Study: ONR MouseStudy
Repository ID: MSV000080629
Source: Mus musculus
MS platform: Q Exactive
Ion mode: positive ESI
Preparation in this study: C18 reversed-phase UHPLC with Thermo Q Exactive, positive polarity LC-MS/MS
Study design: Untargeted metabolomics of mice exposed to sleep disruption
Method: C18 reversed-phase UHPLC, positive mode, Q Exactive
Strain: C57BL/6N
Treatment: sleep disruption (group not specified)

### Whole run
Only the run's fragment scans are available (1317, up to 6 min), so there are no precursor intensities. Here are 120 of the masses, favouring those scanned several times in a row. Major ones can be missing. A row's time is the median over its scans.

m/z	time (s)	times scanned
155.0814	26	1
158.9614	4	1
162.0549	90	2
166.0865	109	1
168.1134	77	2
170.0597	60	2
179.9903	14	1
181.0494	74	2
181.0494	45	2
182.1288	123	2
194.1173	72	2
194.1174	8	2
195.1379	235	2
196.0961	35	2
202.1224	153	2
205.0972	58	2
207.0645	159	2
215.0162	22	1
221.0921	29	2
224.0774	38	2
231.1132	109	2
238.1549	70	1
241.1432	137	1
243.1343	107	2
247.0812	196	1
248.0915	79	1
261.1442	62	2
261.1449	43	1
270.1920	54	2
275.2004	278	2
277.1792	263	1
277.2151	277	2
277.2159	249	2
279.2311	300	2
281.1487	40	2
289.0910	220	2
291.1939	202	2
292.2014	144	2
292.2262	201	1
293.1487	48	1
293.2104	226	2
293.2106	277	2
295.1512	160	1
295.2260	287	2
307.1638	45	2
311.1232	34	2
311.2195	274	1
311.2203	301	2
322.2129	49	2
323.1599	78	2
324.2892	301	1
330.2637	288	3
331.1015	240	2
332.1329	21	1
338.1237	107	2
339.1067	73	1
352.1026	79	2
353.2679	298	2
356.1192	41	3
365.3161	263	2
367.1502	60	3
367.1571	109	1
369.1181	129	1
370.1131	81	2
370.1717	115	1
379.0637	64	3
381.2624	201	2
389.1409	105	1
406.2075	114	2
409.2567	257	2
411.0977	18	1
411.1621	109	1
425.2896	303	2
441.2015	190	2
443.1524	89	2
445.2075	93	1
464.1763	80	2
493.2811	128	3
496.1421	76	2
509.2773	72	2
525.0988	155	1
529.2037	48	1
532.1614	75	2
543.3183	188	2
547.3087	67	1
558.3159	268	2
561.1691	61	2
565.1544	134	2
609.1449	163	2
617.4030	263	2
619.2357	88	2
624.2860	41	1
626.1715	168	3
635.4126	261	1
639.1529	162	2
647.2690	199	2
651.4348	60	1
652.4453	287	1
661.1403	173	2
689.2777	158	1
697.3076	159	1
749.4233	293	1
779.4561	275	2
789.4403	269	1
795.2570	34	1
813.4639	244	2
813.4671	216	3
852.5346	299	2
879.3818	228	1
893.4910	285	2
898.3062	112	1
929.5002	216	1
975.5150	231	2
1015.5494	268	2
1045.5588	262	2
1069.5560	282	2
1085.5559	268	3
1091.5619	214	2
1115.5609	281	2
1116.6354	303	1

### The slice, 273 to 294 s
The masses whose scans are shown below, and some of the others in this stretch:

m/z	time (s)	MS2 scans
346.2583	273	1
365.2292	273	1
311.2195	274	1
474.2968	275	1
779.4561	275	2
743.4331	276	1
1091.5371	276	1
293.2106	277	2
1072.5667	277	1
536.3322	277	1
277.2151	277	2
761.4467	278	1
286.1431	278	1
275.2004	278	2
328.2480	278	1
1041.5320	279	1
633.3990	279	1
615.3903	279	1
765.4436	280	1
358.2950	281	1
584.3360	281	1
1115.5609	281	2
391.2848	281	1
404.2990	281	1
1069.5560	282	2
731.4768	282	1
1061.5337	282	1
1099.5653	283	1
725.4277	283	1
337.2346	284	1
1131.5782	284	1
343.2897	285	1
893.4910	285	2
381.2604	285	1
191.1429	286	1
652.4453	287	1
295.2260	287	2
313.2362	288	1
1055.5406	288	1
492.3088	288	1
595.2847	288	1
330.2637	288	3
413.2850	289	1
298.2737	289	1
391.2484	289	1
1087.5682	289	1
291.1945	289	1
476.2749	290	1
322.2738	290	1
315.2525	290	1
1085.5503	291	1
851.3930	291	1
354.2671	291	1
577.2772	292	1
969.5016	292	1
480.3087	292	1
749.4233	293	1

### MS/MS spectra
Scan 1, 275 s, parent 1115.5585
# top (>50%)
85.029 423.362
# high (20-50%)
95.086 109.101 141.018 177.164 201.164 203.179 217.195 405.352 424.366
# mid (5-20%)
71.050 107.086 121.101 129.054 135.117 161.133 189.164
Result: Composition C55H87O23+; not identified further.
Peaks:
423.362: C30H47O+
405.352: C30H45+
217.195: C16H25+
203.179: C15H23+
201.164: C15H21+
189.164: C14H21+
177.164: C13H21+
161.133: C12H17+
141.018: C6H5O4+
135.117: C10H15+
129.054: C6H9O3+
121.101: C9H13+
109.101: C8H13+
107.086: C8H11+
95.086: C7H11+
85.029: C4H5O2+
71.050: C4H7O+

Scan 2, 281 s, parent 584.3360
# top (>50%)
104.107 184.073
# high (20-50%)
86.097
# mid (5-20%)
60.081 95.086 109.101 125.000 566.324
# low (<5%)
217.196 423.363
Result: A weak lead: LPC 22:6;O, C30H50NO8P, [M+H]+.
Peaks:
566.324: C30H49NO7P+
217.196: C16H25+
184.073: C5H15NO4P+
125.000: C2H6O4P+
109.101: C8H13+
104.107: C5H14NO+
95.086: C7H11+
86.097: C5H12N+
60.081: C3H10N+

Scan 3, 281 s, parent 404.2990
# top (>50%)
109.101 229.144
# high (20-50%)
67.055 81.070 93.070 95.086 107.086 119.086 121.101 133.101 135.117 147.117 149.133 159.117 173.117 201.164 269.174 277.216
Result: Ion C21H42NO6+, likely [M+NH4]+ of C21H38O6; structure open.
Peaks:
277.216: C18H29O2+
229.144: C12H21O4+
201.164: C15H21+
173.117: C9H17O3+
159.117: C12H15+
149.133: C11H17+
147.117: C11H15+
135.117: C10H15+
133.101: C10H13+
121.101: C9H13+
119.086: C9H11+
109.101: C8H13+
107.086: C8H11+
95.086: C7H11+
93.070: C7H9+
81.070: C6H9+
67.055: C5H7+

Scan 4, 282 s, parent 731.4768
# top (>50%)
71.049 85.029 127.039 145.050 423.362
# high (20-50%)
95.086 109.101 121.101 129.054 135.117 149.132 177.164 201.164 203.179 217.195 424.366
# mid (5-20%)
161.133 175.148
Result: Best ion formula, uncertain: C42H67O10+.
Peaks:
423.362: C30H47O+
217.195: C16H25+
203.179: C15H23+
201.164: C15H21+
177.164: C13H21+
175.148: C13H19+
161.133: C12H17+
149.132: C11H17+
145.050: C6H9O4+
135.117: C10H15+
129.054: C6H9O3+
127.039: C6H7O3+
121.101: C9H13+
109.101: C8H13+
95.086: C7H11+
85.029: C4H5O2+
71.049: C4H7O+

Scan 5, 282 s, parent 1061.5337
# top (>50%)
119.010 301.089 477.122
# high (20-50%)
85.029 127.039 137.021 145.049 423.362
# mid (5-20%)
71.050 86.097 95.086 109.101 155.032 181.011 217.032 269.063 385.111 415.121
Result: Fragments with one fitting formula: 109.101 C8H13+, 95.086 C7H11+, 86.097 C5H12N+, 85.029 C4H5O2+, 71.050 C4H7O+.

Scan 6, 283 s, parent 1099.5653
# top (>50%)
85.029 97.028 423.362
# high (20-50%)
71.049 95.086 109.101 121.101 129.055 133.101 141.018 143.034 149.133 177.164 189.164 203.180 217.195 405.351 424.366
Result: Best ion formula, uncertain: C55H87O22+.
Peaks:
423.362: C30H47O+
405.351: C30H45+
217.195: C16H25+
203.180: C15H23+
189.164: C14H21+
177.164: C13H21+
149.133: C11H17+
143.034: C6H7O4+
141.018: C6H5O4+
133.101: C10H13+
129.055: C6H9O3+
121.101: C9H13+
109.101: C8H13+
97.028: C5H5O2+
95.086: C7H11+
85.029: C4H5O2+
71.049: C4H7O+

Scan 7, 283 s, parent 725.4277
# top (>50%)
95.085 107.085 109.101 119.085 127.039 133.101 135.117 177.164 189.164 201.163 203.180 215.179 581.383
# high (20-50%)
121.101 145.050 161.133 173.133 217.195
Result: Fragments with one fitting formula: 173.133 C13H17+, 161.133 C12H17+, 135.117 C10H15+, 133.101 C10H13+, 121.101 C9H13+, 119.085 C9H11+, 109.101 C8H13+, 107.085 C8H11+, 95.085 C7H11+. Formula candidates: C42H61O10+ 0.15.

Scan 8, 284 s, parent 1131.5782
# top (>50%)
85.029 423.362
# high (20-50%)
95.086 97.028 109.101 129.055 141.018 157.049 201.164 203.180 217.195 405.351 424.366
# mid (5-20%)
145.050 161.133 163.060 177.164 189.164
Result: Fragments with one fitting formula: 161.133 C12H17+, 109.101 C8H13+, 95.086 C7H11+, 85.029 C4H5O2+.

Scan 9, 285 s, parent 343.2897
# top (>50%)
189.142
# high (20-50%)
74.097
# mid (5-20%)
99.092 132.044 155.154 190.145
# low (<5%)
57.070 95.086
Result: Fragments with one fitting formula: 155.154 C9H19N2+, 99.092 C5H11N2+, 74.097 C4H12N+.

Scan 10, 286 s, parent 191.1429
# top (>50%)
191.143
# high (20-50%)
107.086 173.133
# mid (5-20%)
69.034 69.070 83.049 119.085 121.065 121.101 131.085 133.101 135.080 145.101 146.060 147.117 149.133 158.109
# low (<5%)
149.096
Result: Ion C13H19O+, likely [M+H]+ of C13H18O; structure open.
Ranked candidates for C13H18O [M+H]+:
4-[(E)-but-2-enylidene]-3,5,5-trimethylcyclohex-2-en-1-one, CC=CC=C1C(C)=CC(=O)CC1(C)C: 0.18
Damascenone, CC=CC(=O)C1=C(C)C=CCC1(C)C: 0.18
1,5,9-trimethylbicyclo[4.3.1]deca-4,8-dien-3-one, CC1=CC(=O)CC2(C)CC1CC=C2C: 0.04
4,8,8a-trimethyl-1,4a,5,6-tetrahydronaphthalen-2-one, CC1=CC(=O)CC2(C)C(C)=CCCC12: 0.04
5,5,7-trimethyl-3,4,4a,6-tetrahydronaphthalen-2-one, CC1=CC2=CC(=O)CCC2C(C)(C)C1: 0.03
not listed: 0.53
Peaks:
191.143: precursor
173.133: C13H17+
158.109: C12H14+•
149.133: C11H17+
149.096: C10H13O+
147.117: C11H15+
145.101: C11H13+
135.080: C9H11O+
133.101: C10H13+
131.085: C10H11+
121.101: C9H13+
121.065: C8H9O+
119.085: C9H11+
107.086: C8H11+
83.049: C5H7O+
69.070: C5H9+
69.034: C4H5O+

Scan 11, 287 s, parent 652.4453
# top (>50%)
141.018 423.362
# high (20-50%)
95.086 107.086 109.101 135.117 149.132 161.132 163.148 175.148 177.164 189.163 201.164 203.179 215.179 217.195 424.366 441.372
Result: Ion C36H62NO9+, likely [M+NH4]+ of C36H58O9; structure open.
Peaks:
441.372: C30H49O2+
423.362: C30H47O+
217.195: C16H25+
215.179: C16H23+
203.179: C15H23+
201.164: C15H21+
189.163: C14H21+
177.164: C13H21+
175.148: C13H19+
163.148: C12H19+
161.132: C12H17+
149.132: C11H17+
141.018: C6H5O4+
135.117: C10H15+
109.101: C8H13+
107.086: C8H11+
95.086: C7H11+

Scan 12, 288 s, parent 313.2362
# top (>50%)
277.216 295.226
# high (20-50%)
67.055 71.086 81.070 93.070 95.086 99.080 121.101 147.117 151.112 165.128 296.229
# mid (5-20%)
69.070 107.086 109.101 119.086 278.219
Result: Ion C18H33O4+, likely [M+H]+ of C18H32O4; structure open.
Peaks:
295.226: C18H31O3+
277.216: C18H29O2+
165.128: C11H17O+
151.112: C10H15O+
147.117: C11H15+
121.101: C9H13+
119.086: C9H11+
109.101: C8H13+
107.086: C8H11+
99.080: C6H11O+
95.086: C7H11+
93.070: C7H9+
81.070: C6H9+
71.086: C5H11+
69.070: C5H9+
67.055: C5H7+

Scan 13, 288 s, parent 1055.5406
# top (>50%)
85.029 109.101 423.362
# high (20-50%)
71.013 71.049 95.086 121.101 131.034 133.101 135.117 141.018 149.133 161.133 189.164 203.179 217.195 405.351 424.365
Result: Best ion formula, uncertain: C53H83O21+.
Peaks:
423.362: C30H47O+
405.351: C30H45+
217.195: C16H25+
203.179: C15H23+
189.164: C14H21+
161.133: C12H17+
149.133: C11H17+
141.018: C6H5O4+
135.117: C10H15+
133.101: C10H13+
131.034: C5H7O4+
121.101: C9H13+
109.101: C8H13+
95.086: C7H11+
85.029: C4H5O2+
71.049: C4H7O+
71.013: C3H3O2+

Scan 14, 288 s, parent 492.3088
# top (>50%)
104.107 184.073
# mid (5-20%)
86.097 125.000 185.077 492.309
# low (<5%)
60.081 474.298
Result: LPC 16:2, C24H46NO7P, [M+H]+; lysophosphatidylcholine by its class-specific fragments.
Peaks:
492.309: precursor
474.298: C24H45NO6P+
184.073: C5H15NO4P+
125.000: C2H6O4P+
104.107: C5H14NO+
86.097: C5H12N+
60.081: C3H10N+

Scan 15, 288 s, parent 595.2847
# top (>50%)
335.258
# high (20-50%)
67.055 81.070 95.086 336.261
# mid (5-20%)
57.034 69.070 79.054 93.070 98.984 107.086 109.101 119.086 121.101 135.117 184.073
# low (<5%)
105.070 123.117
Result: Probably LPI 18:3, C27H47O12P, as [M+H]+.
Peaks:
335.258: C21H35O3+
135.117: C10H15+
123.117: C9H15+
121.101: C9H13+
119.086: C9H11+
109.101: C8H13+
107.086: C8H11+
105.070: C8H9+
98.984: H4O4P+
95.086: C7H11+
93.070: C7H9+
81.070: C6H9+
79.054: C6H7+
69.070: C5H9+
67.055: C5H7+
57.034: C3H5O+

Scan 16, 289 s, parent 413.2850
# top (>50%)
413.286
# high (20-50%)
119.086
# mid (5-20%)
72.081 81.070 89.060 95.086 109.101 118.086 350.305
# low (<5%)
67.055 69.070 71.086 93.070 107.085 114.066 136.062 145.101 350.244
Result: Fragments with one fitting formula: 145.101 C11H13+, 119.086 C9H11+, 118.086 C5H12NO2+, 109.101 C8H13+, 107.085 C8H11+, 95.086 C7H11+, 93.070 C7H9+, 89.060 C4H9O2+, 81.070 C6H9+, 72.081 C4H10N+, 71.086 C5H11+, 69.070 C5H9+, 67.055 C5H7+. Possible markers: 89.060 (polyethylene glycol unit).

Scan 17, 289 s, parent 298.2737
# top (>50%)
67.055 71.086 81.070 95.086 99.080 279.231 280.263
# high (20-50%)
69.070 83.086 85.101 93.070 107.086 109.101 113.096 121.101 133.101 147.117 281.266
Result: Composition C18H36NO2+; not identified further.
Peaks:
280.263: C18H34NO+
147.117: C11H15+
133.101: C10H13+
121.101: C9H13+
113.096: C7H13O+
109.101: C8H13+
107.086: C8H11+
99.080: C6H11O+
95.086: C7H11+
93.070: C7H9+
85.101: C6H13+
83.086: C6H11+
81.070: C6H9+
71.086: C5H11+
69.070: C5H9+
67.055: C5H7+

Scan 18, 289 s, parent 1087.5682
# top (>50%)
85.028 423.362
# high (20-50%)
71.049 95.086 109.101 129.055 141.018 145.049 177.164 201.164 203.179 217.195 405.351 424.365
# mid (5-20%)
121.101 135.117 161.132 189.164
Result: Ion C54H87O22+, likely [M+H-H2O]+ of C54H88O23; structure open.
Ranked candidates for C54H88O23 [M+H-H2O]+:
Primulic acid, CC1OC(OC2C(OC3CCC4(C)C(CCC5(C)C4CC=C4C6CC(C)(C)CCC6(CO)C(O)CC45C)C3(C)C)OC(C(=O)O)C(OC3OC(COC4OC(CO)C(O)C(O)C4O)C(O)C(O)C3O)C2O)C(O)C(O)C1O: 0.20
not listed: 0.80
Peaks:
423.362: C30H47O+
405.351: C30H45+
217.195: C16H25+
203.179: C15H23+
201.164: C15H21+
189.164: C14H21+
177.164: C13H21+
161.132: C12H17+
145.049: C6H9O4+
141.018: C6H5O4+
135.117: C10H15+
129.055: C6H9O3+
121.101: C9H13+
109.101: C8H13+
95.086: C7H11+
85.028: C4H5O2+
71.049: C4H7O+

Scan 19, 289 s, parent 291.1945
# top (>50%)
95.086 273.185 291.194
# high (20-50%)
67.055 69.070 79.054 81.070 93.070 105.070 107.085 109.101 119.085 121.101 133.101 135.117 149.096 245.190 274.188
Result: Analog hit: FA 18:2;O3 | [M+H-2H2O]+ | delta -2.0157 | -H2. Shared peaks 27, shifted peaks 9. Ion formula C18H27O3+. The formula is firmer than the structure.
Peaks:
291.194: precursor
273.185: C18H25O2+
245.190: C17H25O+
149.096: C10H13O+
135.117: C10H15+
133.101: C10H13+
121.101: C9H13+
119.085: C9H11+
109.101: C8H13+
107.085: C8H11+
105.070: C8H9+
95.086: C7H11+
93.070: C7H9+
81.070: C6H9+
79.054: C6H7+
69.070: C5H9+
67.055: C5H7+

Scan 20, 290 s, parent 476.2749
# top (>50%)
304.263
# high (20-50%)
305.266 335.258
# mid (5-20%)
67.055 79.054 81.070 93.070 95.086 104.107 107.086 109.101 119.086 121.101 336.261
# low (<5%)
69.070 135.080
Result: [M+H]+ of LPE 18:3, C23H42NO7P (rule-based lipid annotation).
Peaks:
335.258: C21H35O3+
304.263: C20H34NO+
135.080: C9H11O+
121.101: C9H13+
119.086: C9H11+
109.101: C8H13+
107.086: C8H11+
95.086: C7H11+
93.070: C7H9+
81.070: C6H9+
79.054: C6H7+
69.070: C5H9+
67.055: C5H7+

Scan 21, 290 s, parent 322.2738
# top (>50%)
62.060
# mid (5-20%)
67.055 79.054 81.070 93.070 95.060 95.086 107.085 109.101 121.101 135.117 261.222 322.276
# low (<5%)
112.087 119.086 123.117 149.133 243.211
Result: A weak lead: NAE 18:3, C20H35NO2, [M+H]+.
Peaks:
322.276: precursor
261.222: C18H29O+
243.211: C18H27+
149.133: C11H17+
135.117: C10H15+
123.117: C9H15+
121.101: C9H13+
119.086: C9H11+
109.101: C8H13+
107.085: C8H11+
95.086: C7H11+
93.070: C7H9+
81.070: C6H9+
79.054: C6H7+
67.055: C5H7+
62.060: C2H8NO+

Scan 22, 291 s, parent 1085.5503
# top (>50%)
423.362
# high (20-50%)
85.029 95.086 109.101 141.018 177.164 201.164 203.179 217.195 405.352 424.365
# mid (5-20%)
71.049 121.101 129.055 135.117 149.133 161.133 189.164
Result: Composition C54H85O22+; not identified further.
Peaks:
423.362: C30H47O+
405.352: C30H45+
217.195: C16H25+
203.179: C15H23+
201.164: C15H21+
189.164: C14H21+
177.164: C13H21+
161.133: C12H17+
149.133: C11H17+
141.018: C6H5O4+
135.117: C10H15+
129.055: C6H9O3+
121.101: C9H13+
109.101: C8H13+
95.086: C7H11+
85.029: C4H5O2+
71.049: C4H7O+

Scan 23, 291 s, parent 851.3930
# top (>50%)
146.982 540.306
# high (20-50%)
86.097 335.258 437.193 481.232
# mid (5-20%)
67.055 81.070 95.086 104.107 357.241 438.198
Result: Fragments with one fitting formula: 104.107 C5H14NO+, 95.086 C7H11+, 86.097 C5H12N+, 81.070 C6H9+, 67.055 C5H7+.

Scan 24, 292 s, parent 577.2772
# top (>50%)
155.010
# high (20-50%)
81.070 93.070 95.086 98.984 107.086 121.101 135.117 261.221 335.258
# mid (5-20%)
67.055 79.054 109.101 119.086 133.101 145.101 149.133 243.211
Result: Appears at about the same time as scan 15, and together they fit one molecule, C27H47O12P, as [M+H]+ there and [M+H-H2O]+ here. That would make the ion C27H46O11P+.
Peaks:
335.258: C21H35O3+
261.221: C18H29O+
243.211: C18H27+
155.010: C3H8O5P+
149.133: C11H17+
145.101: C11H13+
135.117: C10H15+
133.101: C10H13+
121.101: C9H13+
119.086: C9H11+
109.101: C8H13+
107.086: C8H11+
98.984: H4O4P+
95.086: C7H11+
93.070: C7H9+
81.070: C6H9+
79.054: C6H7+
67.055: C5H7+

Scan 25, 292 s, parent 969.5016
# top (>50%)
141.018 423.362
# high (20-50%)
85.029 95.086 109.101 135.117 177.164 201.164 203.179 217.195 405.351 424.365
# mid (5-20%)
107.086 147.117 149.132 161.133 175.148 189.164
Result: Best ion formula, uncertain: C49H77O19+.
Peaks:
423.362: C30H47O+
405.351: C30H45+
217.195: C16H25+
203.179: C15H23+
201.164: C15H21+
189.164: C14H21+
177.164: C13H21+
175.148: C13H19+
161.133: C12H17+
149.132: C11H17+
147.117: C11H15+
141.018: C6H5O4+
135.117: C10H15+
109.101: C8H13+
107.086: C8H11+
95.086: C7H11+
85.029: C4H5O2+

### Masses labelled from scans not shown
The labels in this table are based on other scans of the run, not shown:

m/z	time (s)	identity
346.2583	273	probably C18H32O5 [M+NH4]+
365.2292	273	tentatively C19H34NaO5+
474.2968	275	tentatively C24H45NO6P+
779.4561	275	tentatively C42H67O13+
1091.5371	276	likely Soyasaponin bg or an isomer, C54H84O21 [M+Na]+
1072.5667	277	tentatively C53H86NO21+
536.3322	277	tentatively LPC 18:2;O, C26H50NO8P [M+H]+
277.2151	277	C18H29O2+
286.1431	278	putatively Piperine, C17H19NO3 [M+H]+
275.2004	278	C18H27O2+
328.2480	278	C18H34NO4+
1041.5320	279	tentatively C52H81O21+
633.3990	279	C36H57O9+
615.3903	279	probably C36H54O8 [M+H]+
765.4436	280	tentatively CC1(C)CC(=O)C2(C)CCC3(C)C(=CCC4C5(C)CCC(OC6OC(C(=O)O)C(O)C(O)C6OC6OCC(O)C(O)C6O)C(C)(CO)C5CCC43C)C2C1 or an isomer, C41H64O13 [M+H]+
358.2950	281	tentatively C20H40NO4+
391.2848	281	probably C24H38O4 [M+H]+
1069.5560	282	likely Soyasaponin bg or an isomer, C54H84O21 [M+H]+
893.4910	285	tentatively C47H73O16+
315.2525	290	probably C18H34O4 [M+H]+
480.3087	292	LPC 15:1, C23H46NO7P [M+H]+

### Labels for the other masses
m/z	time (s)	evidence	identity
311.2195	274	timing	probably [M+H-H2O]+ of the molecule that gives 346.2583 (C18H32O5)
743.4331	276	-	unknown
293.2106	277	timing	probably [M+H-2H2O]+ of the molecule that gives 346.2583 (C18H32O5)
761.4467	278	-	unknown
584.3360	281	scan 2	tentatively LPC 22:6;O, C30H50NO8P [M+H]+
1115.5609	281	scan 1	C55H87O23+
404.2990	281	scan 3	probably C21H38O6 [M+NH4]+
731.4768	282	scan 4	tentatively C42H67O10+
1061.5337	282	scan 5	unknown
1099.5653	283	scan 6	tentatively C55H87O22+
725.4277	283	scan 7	unknown
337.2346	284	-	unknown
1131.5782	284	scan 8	unknown
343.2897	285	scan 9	unknown
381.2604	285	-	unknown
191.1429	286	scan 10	probably C13H18O [M+H]+
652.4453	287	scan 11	probably C36H58O9 [M+NH4]+
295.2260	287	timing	probably [M+H-H2O]+ of the molecule that gives 313.2362 (C18H32O4)
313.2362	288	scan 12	probably C18H32O4 [M+H]+
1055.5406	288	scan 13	tentatively C53H83O21+
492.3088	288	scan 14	LPC 16:2, C24H46NO7P [M+H]+
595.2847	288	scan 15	likely LPI 18:3, C27H47O12P [M+H]+
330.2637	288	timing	probably [M+NH4]+ of the molecule that gives 313.2362 (C18H32O4)
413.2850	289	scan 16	unknown
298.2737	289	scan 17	C18H36NO2+
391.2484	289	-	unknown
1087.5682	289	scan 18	probably C54H88O23 [M+H-H2O]+
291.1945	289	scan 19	C18H27O3+
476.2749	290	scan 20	LPE 18:3, C23H42NO7P [M+H]+
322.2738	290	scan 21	tentatively NAE 18:3, C20H35NO2 [M+H]+
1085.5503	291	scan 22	C54H85O22+
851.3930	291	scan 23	unknown
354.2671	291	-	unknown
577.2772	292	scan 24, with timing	probably [M+H-H2O]+ of the molecule that gives 595.2847 (likely LPI 18:3)
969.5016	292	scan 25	tentatively C49H77O19+
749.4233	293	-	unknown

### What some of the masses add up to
- At 273 s, 3 masses probably come from one molecule, C18H32O5: 346.2583 [M+NH4]+, 311.2195 [M+H-H2O]+ and 293.2106 [M+H-2H2O]+.
- At 288 s, 3 masses probably come from one molecule, C18H32O4: 313.2362 [M+H]+, 330.2637 [M+NH4]+ and 295.2260 [M+H-H2O]+.
- At 288 s, 2 masses probably come from one molecule, likely LPI 18:3 (C27H47O12P): 595.2847 [M+H]+ and 577.2772 [M+H-H2O]+.